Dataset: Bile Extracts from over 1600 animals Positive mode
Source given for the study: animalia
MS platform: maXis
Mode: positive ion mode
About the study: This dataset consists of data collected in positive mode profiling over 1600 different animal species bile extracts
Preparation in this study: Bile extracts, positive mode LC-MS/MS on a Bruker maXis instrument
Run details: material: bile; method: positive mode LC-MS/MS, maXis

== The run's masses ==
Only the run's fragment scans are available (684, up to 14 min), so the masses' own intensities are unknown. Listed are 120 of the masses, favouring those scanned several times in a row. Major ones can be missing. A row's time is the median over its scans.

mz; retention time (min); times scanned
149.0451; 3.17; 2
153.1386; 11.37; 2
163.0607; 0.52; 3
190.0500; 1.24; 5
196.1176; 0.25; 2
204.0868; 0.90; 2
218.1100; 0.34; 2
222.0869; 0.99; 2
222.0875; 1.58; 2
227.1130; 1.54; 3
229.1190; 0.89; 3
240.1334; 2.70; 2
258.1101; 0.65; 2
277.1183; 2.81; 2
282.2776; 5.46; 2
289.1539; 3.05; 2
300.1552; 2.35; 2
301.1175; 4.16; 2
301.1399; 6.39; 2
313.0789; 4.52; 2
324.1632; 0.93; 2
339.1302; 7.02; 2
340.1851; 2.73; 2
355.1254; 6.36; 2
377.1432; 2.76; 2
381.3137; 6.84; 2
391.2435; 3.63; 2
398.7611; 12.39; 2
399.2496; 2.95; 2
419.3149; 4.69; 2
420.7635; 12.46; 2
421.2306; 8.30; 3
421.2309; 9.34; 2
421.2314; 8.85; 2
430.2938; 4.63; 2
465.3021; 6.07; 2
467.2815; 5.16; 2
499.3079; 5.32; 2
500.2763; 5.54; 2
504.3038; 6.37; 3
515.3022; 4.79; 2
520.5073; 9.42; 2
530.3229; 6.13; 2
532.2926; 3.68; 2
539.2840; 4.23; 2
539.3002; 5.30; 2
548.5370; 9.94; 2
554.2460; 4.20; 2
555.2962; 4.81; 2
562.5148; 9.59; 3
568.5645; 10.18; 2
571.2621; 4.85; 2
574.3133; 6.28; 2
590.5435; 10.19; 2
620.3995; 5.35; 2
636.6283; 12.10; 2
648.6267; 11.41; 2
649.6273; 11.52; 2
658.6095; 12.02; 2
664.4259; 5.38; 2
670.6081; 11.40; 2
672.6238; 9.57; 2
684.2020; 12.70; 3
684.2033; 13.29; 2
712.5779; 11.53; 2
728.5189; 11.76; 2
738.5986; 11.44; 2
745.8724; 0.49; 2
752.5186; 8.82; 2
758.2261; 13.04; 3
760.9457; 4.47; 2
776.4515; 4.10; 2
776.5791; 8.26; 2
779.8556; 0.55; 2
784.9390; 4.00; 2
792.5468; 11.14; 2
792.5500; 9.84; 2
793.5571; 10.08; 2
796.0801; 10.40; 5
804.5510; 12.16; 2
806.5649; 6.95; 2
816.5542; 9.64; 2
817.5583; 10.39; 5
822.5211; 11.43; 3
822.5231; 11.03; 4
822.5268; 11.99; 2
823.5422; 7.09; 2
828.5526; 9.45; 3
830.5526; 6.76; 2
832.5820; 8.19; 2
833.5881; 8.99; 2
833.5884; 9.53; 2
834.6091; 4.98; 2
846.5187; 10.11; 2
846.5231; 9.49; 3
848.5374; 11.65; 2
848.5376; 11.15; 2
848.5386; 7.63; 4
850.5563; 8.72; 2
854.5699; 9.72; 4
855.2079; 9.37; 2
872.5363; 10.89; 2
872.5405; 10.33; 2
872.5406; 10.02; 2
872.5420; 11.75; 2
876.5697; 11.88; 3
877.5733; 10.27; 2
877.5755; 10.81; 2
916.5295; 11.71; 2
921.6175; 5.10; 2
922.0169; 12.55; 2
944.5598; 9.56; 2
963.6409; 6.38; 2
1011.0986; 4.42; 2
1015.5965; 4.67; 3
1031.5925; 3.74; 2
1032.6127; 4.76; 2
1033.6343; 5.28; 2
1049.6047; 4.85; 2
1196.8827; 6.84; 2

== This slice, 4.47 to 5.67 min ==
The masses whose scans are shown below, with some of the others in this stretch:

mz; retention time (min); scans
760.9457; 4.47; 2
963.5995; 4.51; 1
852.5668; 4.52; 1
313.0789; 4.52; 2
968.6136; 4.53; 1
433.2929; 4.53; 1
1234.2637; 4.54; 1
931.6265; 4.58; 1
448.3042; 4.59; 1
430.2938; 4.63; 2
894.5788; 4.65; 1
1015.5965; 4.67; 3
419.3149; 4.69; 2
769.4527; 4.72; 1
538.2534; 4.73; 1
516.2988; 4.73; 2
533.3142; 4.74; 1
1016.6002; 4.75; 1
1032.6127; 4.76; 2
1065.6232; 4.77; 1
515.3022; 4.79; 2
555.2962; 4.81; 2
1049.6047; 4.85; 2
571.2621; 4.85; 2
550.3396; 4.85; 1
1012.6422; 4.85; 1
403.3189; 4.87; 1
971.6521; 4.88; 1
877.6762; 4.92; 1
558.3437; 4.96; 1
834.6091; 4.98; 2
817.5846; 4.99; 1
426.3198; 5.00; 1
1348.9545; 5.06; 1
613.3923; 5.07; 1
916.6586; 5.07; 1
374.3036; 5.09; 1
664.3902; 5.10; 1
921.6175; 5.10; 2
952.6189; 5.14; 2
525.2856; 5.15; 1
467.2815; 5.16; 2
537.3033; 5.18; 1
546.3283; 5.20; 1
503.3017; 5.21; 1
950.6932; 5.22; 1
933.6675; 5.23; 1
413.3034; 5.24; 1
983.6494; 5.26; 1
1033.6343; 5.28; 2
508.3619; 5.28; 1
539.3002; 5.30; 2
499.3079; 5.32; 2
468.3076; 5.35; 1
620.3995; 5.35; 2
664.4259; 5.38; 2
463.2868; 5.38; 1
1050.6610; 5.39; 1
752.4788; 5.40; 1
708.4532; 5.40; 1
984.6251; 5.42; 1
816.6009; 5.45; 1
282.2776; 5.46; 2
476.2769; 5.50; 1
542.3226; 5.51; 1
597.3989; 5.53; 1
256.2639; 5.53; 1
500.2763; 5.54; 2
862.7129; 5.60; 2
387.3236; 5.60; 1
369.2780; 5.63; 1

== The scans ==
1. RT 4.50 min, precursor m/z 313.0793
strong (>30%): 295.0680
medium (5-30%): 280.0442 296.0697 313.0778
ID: [M+H]+ of C14H11F3N2O3, probably 5-Hydroxyflunixin, Cc1c(Nc2ncc(O)cc2C(=O)O)cccc1C(F)(F)F. Class: Benzene and substituted derivatives.
Fragment ions:
  295.0680 C14H10F3N2O2+ (H2O lost)
  313.0778 C14H12F3N2O3+ precursor
Candidates for C14H11F3N2O3 [M+H]+, with the chance of each:
  5-Hydroxyflunixin, Cc1c(Nc2ncc(O)cc2C(=O)O)cccc1C(F)(F)F: 0.90
  other: 0.10

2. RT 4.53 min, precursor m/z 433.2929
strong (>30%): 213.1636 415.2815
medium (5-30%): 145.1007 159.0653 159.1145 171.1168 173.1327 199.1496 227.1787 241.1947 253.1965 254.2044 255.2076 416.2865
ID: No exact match. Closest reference: a known compound, CC(CCCC(=O)O)C1CCC2C3C(O)CC4CC(O)CCC4(C)C3CC(O)C12C ([M+H-2H2O]+ 387.2894), shifted by +46.0055 (+CH2O2). (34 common, 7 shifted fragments) Ion formula C26H41O5+. The link is tentative.
Fragment ions:
  145.1007 C11H13+
  171.1168 C13H15+
  173.1327 C13H17+
  199.1496 C15H19+
  213.1636 C16H21+
  227.1787 C17H23+
  241.1947 C18H25+
  253.1965 C19H25+
  255.2076 C19H27+
  415.2815 C26H39O4+ (H2O lost)

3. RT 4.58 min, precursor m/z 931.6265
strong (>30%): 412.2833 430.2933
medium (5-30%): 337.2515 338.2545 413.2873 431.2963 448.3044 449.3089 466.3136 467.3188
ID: Composition C52H87N2O12+; not identified further. Class: Steroids and steroid derivatives.
Fragment ions:
  412.2833 C26H38NO3+
  430.2933 C26H40NO4+
  448.3044 C26H42NO5+

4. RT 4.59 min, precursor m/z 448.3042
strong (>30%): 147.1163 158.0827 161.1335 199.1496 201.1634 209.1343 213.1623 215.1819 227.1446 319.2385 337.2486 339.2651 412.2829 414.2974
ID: Composition C26H42NO5+; not identified further. Class: Steroids and steroid derivatives.
Fragment ions:
  147.1163 C11H15+
  158.0827 C7H12NO3+
  161.1335 C12H17+
  199.1496 C15H19+
  201.1634 C15H21+
  209.1343 C16H17+
  213.1623 C16H21+
  227.1446 C16H19O+
  319.2385 C24H31+
  337.2486 C24H33O+
  339.2651 C24H35O+
  412.2829 C26H38NO3+ (2 H2O lost)

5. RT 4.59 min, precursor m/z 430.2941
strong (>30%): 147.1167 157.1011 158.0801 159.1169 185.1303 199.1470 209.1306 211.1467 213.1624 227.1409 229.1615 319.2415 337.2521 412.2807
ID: Composition C26H40NO4+; not identified further. Class: Steroids and steroid derivatives.
Fragment ions:
  147.1167 C11H15+
  157.1011 C12H13+
  158.0801 C7H12NO3+
  159.1169 C12H15+
  185.1303 C14H17+
  199.1470 C15H19+
  209.1306 C16H17+
  211.1467 C16H19+
  213.1624 C16H21+
  227.1409 C16H19O+
  319.2415 C24H31+
  337.2521 C24H33O+ (C2H7NO3 lost)
  412.2807 C26H38NO3+ (H2O lost)

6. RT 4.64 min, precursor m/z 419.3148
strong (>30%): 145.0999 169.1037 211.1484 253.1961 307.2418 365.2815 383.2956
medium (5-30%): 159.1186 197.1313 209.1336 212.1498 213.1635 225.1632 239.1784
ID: Tentative composition C26H43O4+. Class: Steroids and steroid derivatives.
Fragment ions:
  145.0999 C11H13+
  197.1313 C15H17+
  209.1336 C16H17+
  211.1484 C16H19+
  213.1635 C16H21+
  225.1632 C17H21+
  307.2418 C23H31+
  365.2815 C26H37O+ (3 H2O lost)
  383.2956 C26H39O2+ (2 H2O lost)

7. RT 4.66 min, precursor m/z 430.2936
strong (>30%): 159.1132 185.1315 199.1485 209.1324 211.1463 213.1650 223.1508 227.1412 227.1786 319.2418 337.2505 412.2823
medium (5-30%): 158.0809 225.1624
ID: Composition C26H40NO4+; not identified further. Class: Steroids and steroid derivatives.
Fragment ions:
  158.0809 C7H12NO3+
  185.1315 C14H17+
  199.1485 C15H19+
  209.1324 C16H17+
  211.1463 C16H19+
  213.1650 C16H21+
  225.1624 C17H21+
  227.1412 C16H19O+
  227.1786 C17H23+
  319.2418 C24H31+
  337.2505 C24H33O+ (C2H7NO3 lost)
  412.2823 C26H38NO3+ (H2O lost)

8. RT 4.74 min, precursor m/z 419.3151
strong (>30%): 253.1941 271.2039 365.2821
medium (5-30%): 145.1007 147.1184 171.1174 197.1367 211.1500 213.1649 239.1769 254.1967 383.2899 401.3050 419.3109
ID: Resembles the [M+H-H2O]+ spectrum of Anhydroscymnol (CC(CCC1OCC1CO)C1CCC2C3C(O)CC4CC(O)CCC4(C)C3CC(O)C12C, m/z 433.3312); the precursor differs by -CH2. (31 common, 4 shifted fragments) Ion formula C26H43O4+. The scaffold is a hypothesis.
Fragment ions:
  145.1007 C11H13+
  171.1174 C13H15+
  211.1500 C16H19+
  213.1649 C16H21+
  271.2039 C19H27O+
  365.2821 C26H37O+ (3 H2O lost)
  383.2899 C26H39O2+ (2 H2O lost)
  401.3050 C26H41O3+ (H2O lost)
  419.3109 C26H43O4+ precursor

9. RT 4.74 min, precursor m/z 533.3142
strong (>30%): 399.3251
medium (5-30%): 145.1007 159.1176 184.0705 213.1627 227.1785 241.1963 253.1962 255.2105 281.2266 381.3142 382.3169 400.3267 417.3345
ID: Composition C27H49O8S+; not identified further. Class: Steroids and steroid derivatives.
Fragment ions:
  145.1007 C11H13+
  159.1176 C12H15+
  213.1627 C16H21+
  227.1785 C17H23+
  255.2105 C19H27+
  381.3142 C24H45OS+
  399.3251 C24H47O2S+

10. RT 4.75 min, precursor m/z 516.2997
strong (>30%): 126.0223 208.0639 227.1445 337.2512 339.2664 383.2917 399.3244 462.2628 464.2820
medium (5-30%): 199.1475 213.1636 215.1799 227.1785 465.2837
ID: Composition C26H46NO7S+; not identified further. Class: Steroids and steroid derivatives.
Fragment ions:
  126.0223 C2H8NO3S+
  199.1475 C15H19+
  208.0639 C7H14NO4S+
  213.1636 C16H21+
  215.1799 C16H23+
  227.1785 C17H23+
  337.2512 C24H33O+
  339.2664 C24H35O+

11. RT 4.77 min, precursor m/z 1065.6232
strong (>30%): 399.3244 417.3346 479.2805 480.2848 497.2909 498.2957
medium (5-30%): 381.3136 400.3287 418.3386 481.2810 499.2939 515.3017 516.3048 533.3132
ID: Composition C54H97O16S2+; not identified further. Class: Steroids and steroid derivatives.
Fragment ions:
  381.3136 C27H41O+
Candidates for C27H48O8S [2M+H]+, with the chance of each:
  5b-Cyprinol sulfate, CC(CCCC(CO)COS(=O)(=O)O)C1CCC2C3C(O)CC4CC(O)CCC4(C)C3CC(O)C12C: 0.24
  CC(CCCC(CO)COS(=O)(=O)O)C1CCC2C3C(O)CC4CC(O)CCC4(C)C3C(O)CC12C: 0.07
  CC(CCCC(C)(O)COS(=O)(=O)O)C1CCC2C3C(O)CC4CC(O)CCC4(C)C3CC(O)C12C: 0.03
  other: 0.66

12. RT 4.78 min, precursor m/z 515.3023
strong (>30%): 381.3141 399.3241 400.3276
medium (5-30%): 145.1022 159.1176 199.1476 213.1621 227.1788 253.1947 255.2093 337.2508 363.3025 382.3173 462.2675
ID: Composition C27H47O7S+; not identified further. Class: Steroids and steroid derivatives.
Fragment ions:
  145.1022 C11H13+
  159.1176 C12H15+
  199.1476 C15H19+
  213.1621 C16H21+
  227.1788 C17H23+
  253.1947 C19H25+
  255.2093 C19H27+
  337.2508 C24H33O+
  381.3141 C24H45OS+

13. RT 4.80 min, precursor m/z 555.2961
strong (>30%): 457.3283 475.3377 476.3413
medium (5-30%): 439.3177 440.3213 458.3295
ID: C27H48NaO8S+; most likely C27H48O8S as [M+Na]+. No structure assigned. Class: Steroids and steroid derivatives.
Fragment ions:
  439.3177 C24H48NaO3S+
  457.3283 C27H46NaO4+ (H2O4S lost)
  475.3377 C27H48NaO5+ (SO3 lost)

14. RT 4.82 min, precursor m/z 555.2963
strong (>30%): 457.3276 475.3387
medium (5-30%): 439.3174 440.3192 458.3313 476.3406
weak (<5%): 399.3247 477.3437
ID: C27H48NaO8S+; most likely C27H48O8S as [M+Na]+. No structure assigned. Class: Steroids and steroid derivatives.
Fragment ions:
  439.3174 C24H48NaO3S+
  457.3276 C27H46NaO4+ (H2O4S lost)
  475.3387 C27H48NaO5+ (SO3 lost)

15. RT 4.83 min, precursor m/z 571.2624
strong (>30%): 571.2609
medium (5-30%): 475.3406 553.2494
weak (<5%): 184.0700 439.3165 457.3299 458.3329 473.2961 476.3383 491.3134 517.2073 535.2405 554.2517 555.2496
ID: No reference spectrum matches. No formula scored well. Mass differences fit H2O to 553.2494, 2 H2O to 535.2405.

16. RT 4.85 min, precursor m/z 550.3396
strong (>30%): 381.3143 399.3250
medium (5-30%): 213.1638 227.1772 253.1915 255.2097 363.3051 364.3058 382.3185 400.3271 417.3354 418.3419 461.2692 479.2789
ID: Comes out with scan 13, and the two masses fit one molecule, C27H48O8S, as [M+Na]+ there and [M+NH4]+ here. [M+NH4]+ of C27H48O8S; probably CC(CCCC(C)(O)COS(=O)(=O)O)C1CCC2C3C(O)CC4CC(O)CCC4(C)C3CC(O)C12C or a near isomer. Class: Steroids and steroid derivatives.
Fragment ions:
  213.1638 C16H21+
  227.1772 C17H23+
  255.2097 C19H27+
  363.3051 C24H43S+
  381.3143 C24H45OS+
  399.3250 C24H47O2S+
  417.3354 C24H49O3S+
  461.2692 C27H41O4S+
  479.2789 C27H43O5S+
Candidates for C27H48O8S [M+NH4]+, with the chance of each:
  CC(CCCC(C)(O)COS(=O)(=O)O)C1CCC2C3C(O)CC4CC(O)CCC4(C)C3CC(O)C12C: 0.18
  5b-Cyprinol sulfate, CC(CCCC(CO)COS(=O)(=O)O)C1CCC2C3C(O)CC4CC(O)CCC4(C)C3CC(O)C12C: 0.08
  other: 0.74

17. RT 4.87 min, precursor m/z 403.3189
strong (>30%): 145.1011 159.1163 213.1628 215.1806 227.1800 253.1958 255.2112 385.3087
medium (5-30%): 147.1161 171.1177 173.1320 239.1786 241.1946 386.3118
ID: Composition C26H43O3+; not identified further. Class: Steroids and steroid derivatives.
Fragment ions:
  145.1011 C11H13+
  147.1161 C11H15+
  159.1163 C12H15+
  171.1177 C13H15+
  173.1320 C13H17+
  213.1628 C16H21+
  215.1806 C16H23+
  227.1800 C17H23+
  241.1946 C18H25+
  255.2112 C19H27+
  385.3087 C26H41O2+ (H2O lost)

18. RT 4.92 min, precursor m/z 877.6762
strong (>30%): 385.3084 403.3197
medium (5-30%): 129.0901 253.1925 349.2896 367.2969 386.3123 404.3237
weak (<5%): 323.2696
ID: Composition C52H93O10+; not identified further. Class: Steroids and steroid derivatives.
Fragment ions:
  129.0901 C7H13O2+
  253.1925 C19H25+
  323.2696 C24H35+
  349.2896 C26H37+
  367.2969 C26H39O+
  385.3084 C26H41O2+
  403.3197 C26H43O3+
Candidates for C26H46O5 [2M+H]+, with the chance of each:
  CC(O)C(O)CCC(C)C1CCC2C3C(O)CC4CC(O)CCC4(C)C3CC(O)C12C: 0.21
  CC(CCC(O)CCO)C1CCC2C3C(O)CC4CC(O)CCC4(C)C3CC(O)C12C: 0.11
  other: 0.68

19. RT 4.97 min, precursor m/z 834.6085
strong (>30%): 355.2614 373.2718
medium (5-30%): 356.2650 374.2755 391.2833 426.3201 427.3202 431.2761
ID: Composition C48H84NO10+; not identified further. Class: Steroids and steroid derivatives.
Fragment ions:
  355.2614 C24H35O2+
  373.2718 C24H37O3+
  391.2833 C24H39O4+
  426.3201 C24H44NO5+
  427.3202 C28H43O3+

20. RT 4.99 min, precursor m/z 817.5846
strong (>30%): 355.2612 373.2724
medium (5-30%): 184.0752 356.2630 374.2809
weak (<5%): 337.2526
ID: Composition C48H81O10+; not identified further. Class: Steroids and steroid derivatives.
Fragment ions:
  337.2526 C24H33O+
  355.2612 C24H35O2+
  373.2724 C24H37O3+

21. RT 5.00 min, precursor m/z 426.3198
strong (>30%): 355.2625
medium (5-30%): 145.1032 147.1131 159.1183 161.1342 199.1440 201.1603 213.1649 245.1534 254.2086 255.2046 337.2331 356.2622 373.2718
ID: [M+NH4]+ of C24H40O5; probably cholic acid, CC(CCC(=O)O)C1CCC2C3C(O)CC4CC(O)CCC4(C)C3CC(O)C12C or a near isomer. Class: Steroids and steroid derivatives. This scan alone may not settle the call.
Fragment ions:
  159.1183 C12H15+
  213.1649 C16H21+
  254.2086 C15H28NO2+
  355.2625 C24H35O2+
  373.2718 C24H37O3+ (2 H2O + NH3 lost)
Candidates for C24H40O5 [M+NH4]+, with the chance of each:
  cholic acid, CC(CCC(=O)O)C1CCC2C3C(O)CC4CC(O)CCC4(C)C3CC(O)C12C: 0.35
  Muricholic acid, CC(CCC(=O)O)C1CCC2C3C(O)C(O)C4CC(O)CCC4(C)C3CCC12C: 0.18
  CC(CCC(=O)O)C1CC(O)C2C3CCC4CC(O)CCC4(C)C3C(O)CC12C: 0.04
  other: 0.43

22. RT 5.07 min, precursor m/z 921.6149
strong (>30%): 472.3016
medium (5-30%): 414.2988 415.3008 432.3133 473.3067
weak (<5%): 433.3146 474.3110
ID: Composition C52H86N2NaO10+; not identified further. Class: Steroids and steroid derivatives.

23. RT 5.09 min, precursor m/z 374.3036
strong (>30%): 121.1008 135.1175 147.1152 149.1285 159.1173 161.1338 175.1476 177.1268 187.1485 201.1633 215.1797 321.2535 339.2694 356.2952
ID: Level 3: related to the [M+H-H2O]+ ion of glycodeoxycholic acid, CC(CCC(=O)NCC(=O)O)C1CCC2C3CCC4CC(O)CCC4(C)C3CC(O)C12C, with -C2H2O2 (-58.0055 Da). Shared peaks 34, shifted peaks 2. Ion formula C24H40NO2+. The formula is firmer than the structure.
Fragment ions:
  121.1008 C9H13+
  135.1175 C10H15+
  147.1152 C11H15+
  159.1173 C12H15+
  161.1338 C12H17+
  175.1476 C13H19+
  177.1268 C12H17O+
  187.1485 C14H19+
  201.1633 C15H21+
  215.1797 C16H23+
  339.2694 C24H35O+ (H2O + NH3 lost)
  356.2952 C24H38NO+ (H2O lost)

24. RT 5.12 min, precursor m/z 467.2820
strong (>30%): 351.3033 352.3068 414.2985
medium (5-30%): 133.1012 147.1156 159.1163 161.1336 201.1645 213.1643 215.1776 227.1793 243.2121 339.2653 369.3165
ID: Composition C26H43O5S+; not identified further. This scan alone may not settle the call.
Fragment ions:
  133.1012 C10H13+
  147.1156 C11H15+
  159.1163 C12H15+
  161.1336 C12H17+
  201.1645 C15H21+
  213.1643 C16H21+
  215.1776 C16H23+
  227.1793 C17H23+
  339.2653 C24H35O+
  369.3165 C26H41O+ (H2O4S lost)

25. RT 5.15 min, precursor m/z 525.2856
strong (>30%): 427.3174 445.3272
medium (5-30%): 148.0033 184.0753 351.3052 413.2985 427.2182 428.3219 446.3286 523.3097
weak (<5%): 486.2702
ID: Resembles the [M+Na]+ spectrum of a known compound (CC(CCC(CCO)OS(=O)(=O)O)C1CCC2C3C(O)CC4CC(O)CCC4(C)C3CC(O)C12C, m/z 541.2806); the precursor differs by -O. 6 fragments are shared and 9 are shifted. Formula C26H46O7S, [M+Na]+. The scaffold is a hypothesis.
Fragment ions:
  413.2985 C25H42NaO3+
  427.3174 C26H44NaO3+ (H2O4S lost)
  445.3272 C26H46NaO4+ (SO3 lost)

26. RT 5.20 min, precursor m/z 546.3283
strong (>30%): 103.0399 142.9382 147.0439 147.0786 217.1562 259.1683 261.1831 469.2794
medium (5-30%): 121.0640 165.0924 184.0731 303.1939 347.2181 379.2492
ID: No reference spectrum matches. No formula scored well.

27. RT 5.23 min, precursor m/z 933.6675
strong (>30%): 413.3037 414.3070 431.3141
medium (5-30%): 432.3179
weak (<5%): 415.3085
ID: Composition C54H93O12+; not identified further. Class: Steroids and steroid derivatives.
Fragment ions:
  413.3037 C27H41O3+
  431.3141 C27H43O4+

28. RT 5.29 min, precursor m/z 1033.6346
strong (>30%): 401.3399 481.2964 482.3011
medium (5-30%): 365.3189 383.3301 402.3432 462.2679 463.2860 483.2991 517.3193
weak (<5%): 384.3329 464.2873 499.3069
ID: Tentative composition C54H97O14S2+. Class: Steroids and steroid derivatives.
Fragment ions:
  365.3189 C27H41+

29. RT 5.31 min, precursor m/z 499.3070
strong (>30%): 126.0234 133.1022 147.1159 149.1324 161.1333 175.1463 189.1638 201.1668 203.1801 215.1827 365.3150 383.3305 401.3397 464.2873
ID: Tentative composition C27H47O6S+. Class: Steroids and steroid derivatives.
Fragment ions:
  133.1022 C10H13+
  147.1159 C11H15+
  149.1324 C11H17+
  161.1333 C12H17+
  175.1463 C13H19+
  189.1638 C14H21+
  201.1668 C12H25S+
  203.1801 C15H23+
  215.1827 C13H27S+
  383.3305 C24H47OS+
  401.3397 C27H45O2+ (H2O4S lost)

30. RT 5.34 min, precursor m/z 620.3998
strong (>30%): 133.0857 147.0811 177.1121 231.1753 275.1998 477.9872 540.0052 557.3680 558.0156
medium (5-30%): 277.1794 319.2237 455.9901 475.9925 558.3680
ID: Tentative composition C38H54NO6+. This spectrum alone may not be enough to confirm it.
Fragment ions:
  147.0811 C10H11O+
  231.1753 C16H23O+
  275.1998 C18H27O2+
  277.1794 C17H25O3+
  319.2237 C20H31O3+

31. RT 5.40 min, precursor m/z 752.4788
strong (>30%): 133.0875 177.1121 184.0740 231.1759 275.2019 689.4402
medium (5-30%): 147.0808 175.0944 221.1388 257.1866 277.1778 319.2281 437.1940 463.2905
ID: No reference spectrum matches. Candidate ion formulas, none certain: C43H66N3O8+, score 0.09.

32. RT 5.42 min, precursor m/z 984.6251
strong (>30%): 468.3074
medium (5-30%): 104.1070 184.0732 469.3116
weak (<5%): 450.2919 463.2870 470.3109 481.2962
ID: Tentative composition C52H94N3O10S2+. This ion alone may not settle the call.
Fragment ions:
  104.1070 C5H14NO+

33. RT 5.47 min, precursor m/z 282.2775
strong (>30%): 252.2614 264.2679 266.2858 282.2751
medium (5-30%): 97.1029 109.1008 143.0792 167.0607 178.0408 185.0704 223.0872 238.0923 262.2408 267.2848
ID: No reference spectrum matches. No formula scored well. Mass differences fit H2O to 264.2679.

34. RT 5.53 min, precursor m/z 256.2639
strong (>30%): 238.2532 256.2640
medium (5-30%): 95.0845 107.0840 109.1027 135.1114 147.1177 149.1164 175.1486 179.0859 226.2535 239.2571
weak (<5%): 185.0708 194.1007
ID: Tentative composition C16H34NO+.
Fragment ions:
  95.0845 C7H11+
  107.0840 C8H11+
  109.1027 C8H13+
  226.2535 C15H32N+ (CH2O lost)
  238.2532 C16H32N+ (H2O lost)
  256.2640 C16H34NO+ precursor

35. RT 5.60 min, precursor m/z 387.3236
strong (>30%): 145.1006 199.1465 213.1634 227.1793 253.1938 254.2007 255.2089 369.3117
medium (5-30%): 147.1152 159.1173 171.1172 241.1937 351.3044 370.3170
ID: Composition C26H43O2+; not identified further. Class: Steroids and steroid derivatives.
Fragment ions:
  145.1006 C11H13+
  147.1152 C11H15+
  159.1173 C12H15+
  171.1172 C13H15+
  199.1465 C15H19+
  213.1634 C16H21+
  227.1793 C17H23+
  241.1937 C18H25+
  255.2089 C19H27+
  351.3044 C26H39+ (2 H2O lost)
  369.3117 C26H41O+ (H2O lost)

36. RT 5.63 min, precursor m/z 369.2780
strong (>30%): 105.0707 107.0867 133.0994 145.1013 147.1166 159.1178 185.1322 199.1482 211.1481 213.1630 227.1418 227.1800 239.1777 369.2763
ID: Composition C25H37O2+; not identified further. Class: Steroids and steroid derivatives.
Fragment ions:
  105.0707 C8H9+
  107.0867 C8H11+
  133.0994 C10H13+
  145.1013 C11H13+
  147.1166 C11H15+
  159.1178 C12H15+
  185.1322 C14H17+
  199.1482 C15H19+
  211.1481 C16H19+
  213.1630 C16H21+
  227.1418 C16H19O+
  227.1800 C17H23+
  239.1777 C18H23+
  369.2763 C25H37O2+ precursor

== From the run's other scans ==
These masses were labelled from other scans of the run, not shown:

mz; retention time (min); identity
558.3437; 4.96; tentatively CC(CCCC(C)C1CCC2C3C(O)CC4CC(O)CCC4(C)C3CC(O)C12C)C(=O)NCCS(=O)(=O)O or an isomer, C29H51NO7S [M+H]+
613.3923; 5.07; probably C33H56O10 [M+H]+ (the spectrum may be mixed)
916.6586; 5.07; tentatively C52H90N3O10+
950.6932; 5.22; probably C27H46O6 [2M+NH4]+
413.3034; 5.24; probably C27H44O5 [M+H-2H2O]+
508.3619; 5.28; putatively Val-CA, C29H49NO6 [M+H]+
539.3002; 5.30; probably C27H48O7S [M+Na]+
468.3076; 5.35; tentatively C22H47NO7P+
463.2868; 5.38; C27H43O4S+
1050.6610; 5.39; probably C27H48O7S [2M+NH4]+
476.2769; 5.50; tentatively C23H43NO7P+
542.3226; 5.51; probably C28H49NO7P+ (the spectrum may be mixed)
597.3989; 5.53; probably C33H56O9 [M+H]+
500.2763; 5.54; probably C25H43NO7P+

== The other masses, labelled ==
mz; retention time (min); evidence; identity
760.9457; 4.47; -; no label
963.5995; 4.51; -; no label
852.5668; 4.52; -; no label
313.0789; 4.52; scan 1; likely 5-Hydroxyflunixin, C14H11F3N2O3 [M+H]+
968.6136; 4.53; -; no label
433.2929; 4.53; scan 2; C26H41O5+
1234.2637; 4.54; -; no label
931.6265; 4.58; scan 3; C52H87N2O12+
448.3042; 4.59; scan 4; C26H42NO5+
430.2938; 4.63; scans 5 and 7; C26H40NO4+
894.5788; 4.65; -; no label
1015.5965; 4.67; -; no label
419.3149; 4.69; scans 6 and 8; tentatively C26H43O4+
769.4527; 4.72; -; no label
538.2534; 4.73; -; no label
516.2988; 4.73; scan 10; C26H46NO7S+
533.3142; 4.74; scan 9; C27H49O8S+
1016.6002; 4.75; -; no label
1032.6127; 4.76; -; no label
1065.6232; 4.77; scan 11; C54H97O16S2+
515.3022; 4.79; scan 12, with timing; probably [M+H-H2O]+ of the molecule that gives 550.3396 (C27H48O8S)
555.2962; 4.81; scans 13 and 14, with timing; probably [M+Na]+ of the molecule that gives 550.3396 (C27H48O8S)
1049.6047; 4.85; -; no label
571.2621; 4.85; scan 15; no label
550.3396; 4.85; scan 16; likely CC(CCCC(C)(O)COS(=O)(=O)O)C1CCC2C3C(O)CC4CC(O)CCC4(C)C3CC(O)C12C or an isomer, C27H48O8S [M+NH4]+
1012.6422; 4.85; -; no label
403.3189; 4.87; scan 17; C26H43O3+
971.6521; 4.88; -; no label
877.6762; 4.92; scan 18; C52H93O10+
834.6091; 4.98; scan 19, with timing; probably [2M+NH4]+ of the molecule that gives 426.3198 (likely cholic acid or an isomer)
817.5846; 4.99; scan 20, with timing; probably [2M+H]+ of the molecule that gives 426.3198 (likely cholic acid or an isomer)
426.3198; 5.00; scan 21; likely cholic acid or an isomer, C24H40O5 [M+NH4]+
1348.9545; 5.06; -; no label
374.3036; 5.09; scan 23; C24H40NO2+
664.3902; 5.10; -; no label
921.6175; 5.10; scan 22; C52H86N2NaO10+
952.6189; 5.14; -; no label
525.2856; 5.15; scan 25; probably C26H46O7S [M+Na]+
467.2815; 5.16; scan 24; probably C26H43O5S+
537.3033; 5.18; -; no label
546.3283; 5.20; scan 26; no label
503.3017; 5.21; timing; probably [M+H]+ of the molecule that gives 525.2856 (C26H46O7S)
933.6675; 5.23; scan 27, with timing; probably [2M+H]+ of the molecule that gives 950.6932 (C27H46O6)
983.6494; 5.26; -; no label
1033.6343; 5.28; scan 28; tentatively C54H97O14S2+
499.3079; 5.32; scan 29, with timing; probably [M+H-H2O]+ of the molecule that gives 1050.6610 (C27H48O7S)
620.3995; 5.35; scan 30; tentatively C38H54NO6+
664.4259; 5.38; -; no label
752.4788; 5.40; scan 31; no label
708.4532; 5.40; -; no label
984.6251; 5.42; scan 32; tentatively C52H94N3O10S2+
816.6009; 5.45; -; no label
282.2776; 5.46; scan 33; no label
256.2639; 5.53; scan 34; tentatively C16H34NO+
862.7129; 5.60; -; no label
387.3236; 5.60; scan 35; C26H43O2+
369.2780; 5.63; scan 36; C25H37O2+

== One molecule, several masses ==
- At 4.85 min, 3 masses probably come from one molecule, likely CC(CCCC(C)(O)COS(=O)(=O)O)C1CCC2C3C(O)CC4CC(O)CCC4(C)C3CC(O)C12C or an isomer (C27H48O8S): 550.3396 [M+NH4]+, 555.2962 [M+Na]+ and 515.3022 [M+H-H2O]+.
- At 5.00 min, 3 masses probably come from one molecule, likely cholic acid or an isomer (C24H40O5): 426.3198 [M+NH4]+, 817.5846 [2M+H]+ and 834.6091 [2M+NH4]+.
- At 5.15 min, 2 masses probably come from one molecule, C26H46O7S: 525.2856 [M+Na]+ and 503.3017 [M+H]+.
- At 5.22 min, 2 masses probably come from one molecule, C27H46O6: 950.6932 [2M+NH4]+ and 933.6675 [2M+H]+.
- At 5.39 min, 2 masses probably come from one molecule, C27H48O7S: 1050.6610 [2M+NH4]+ and 499.3079 [M+H-H2O]+.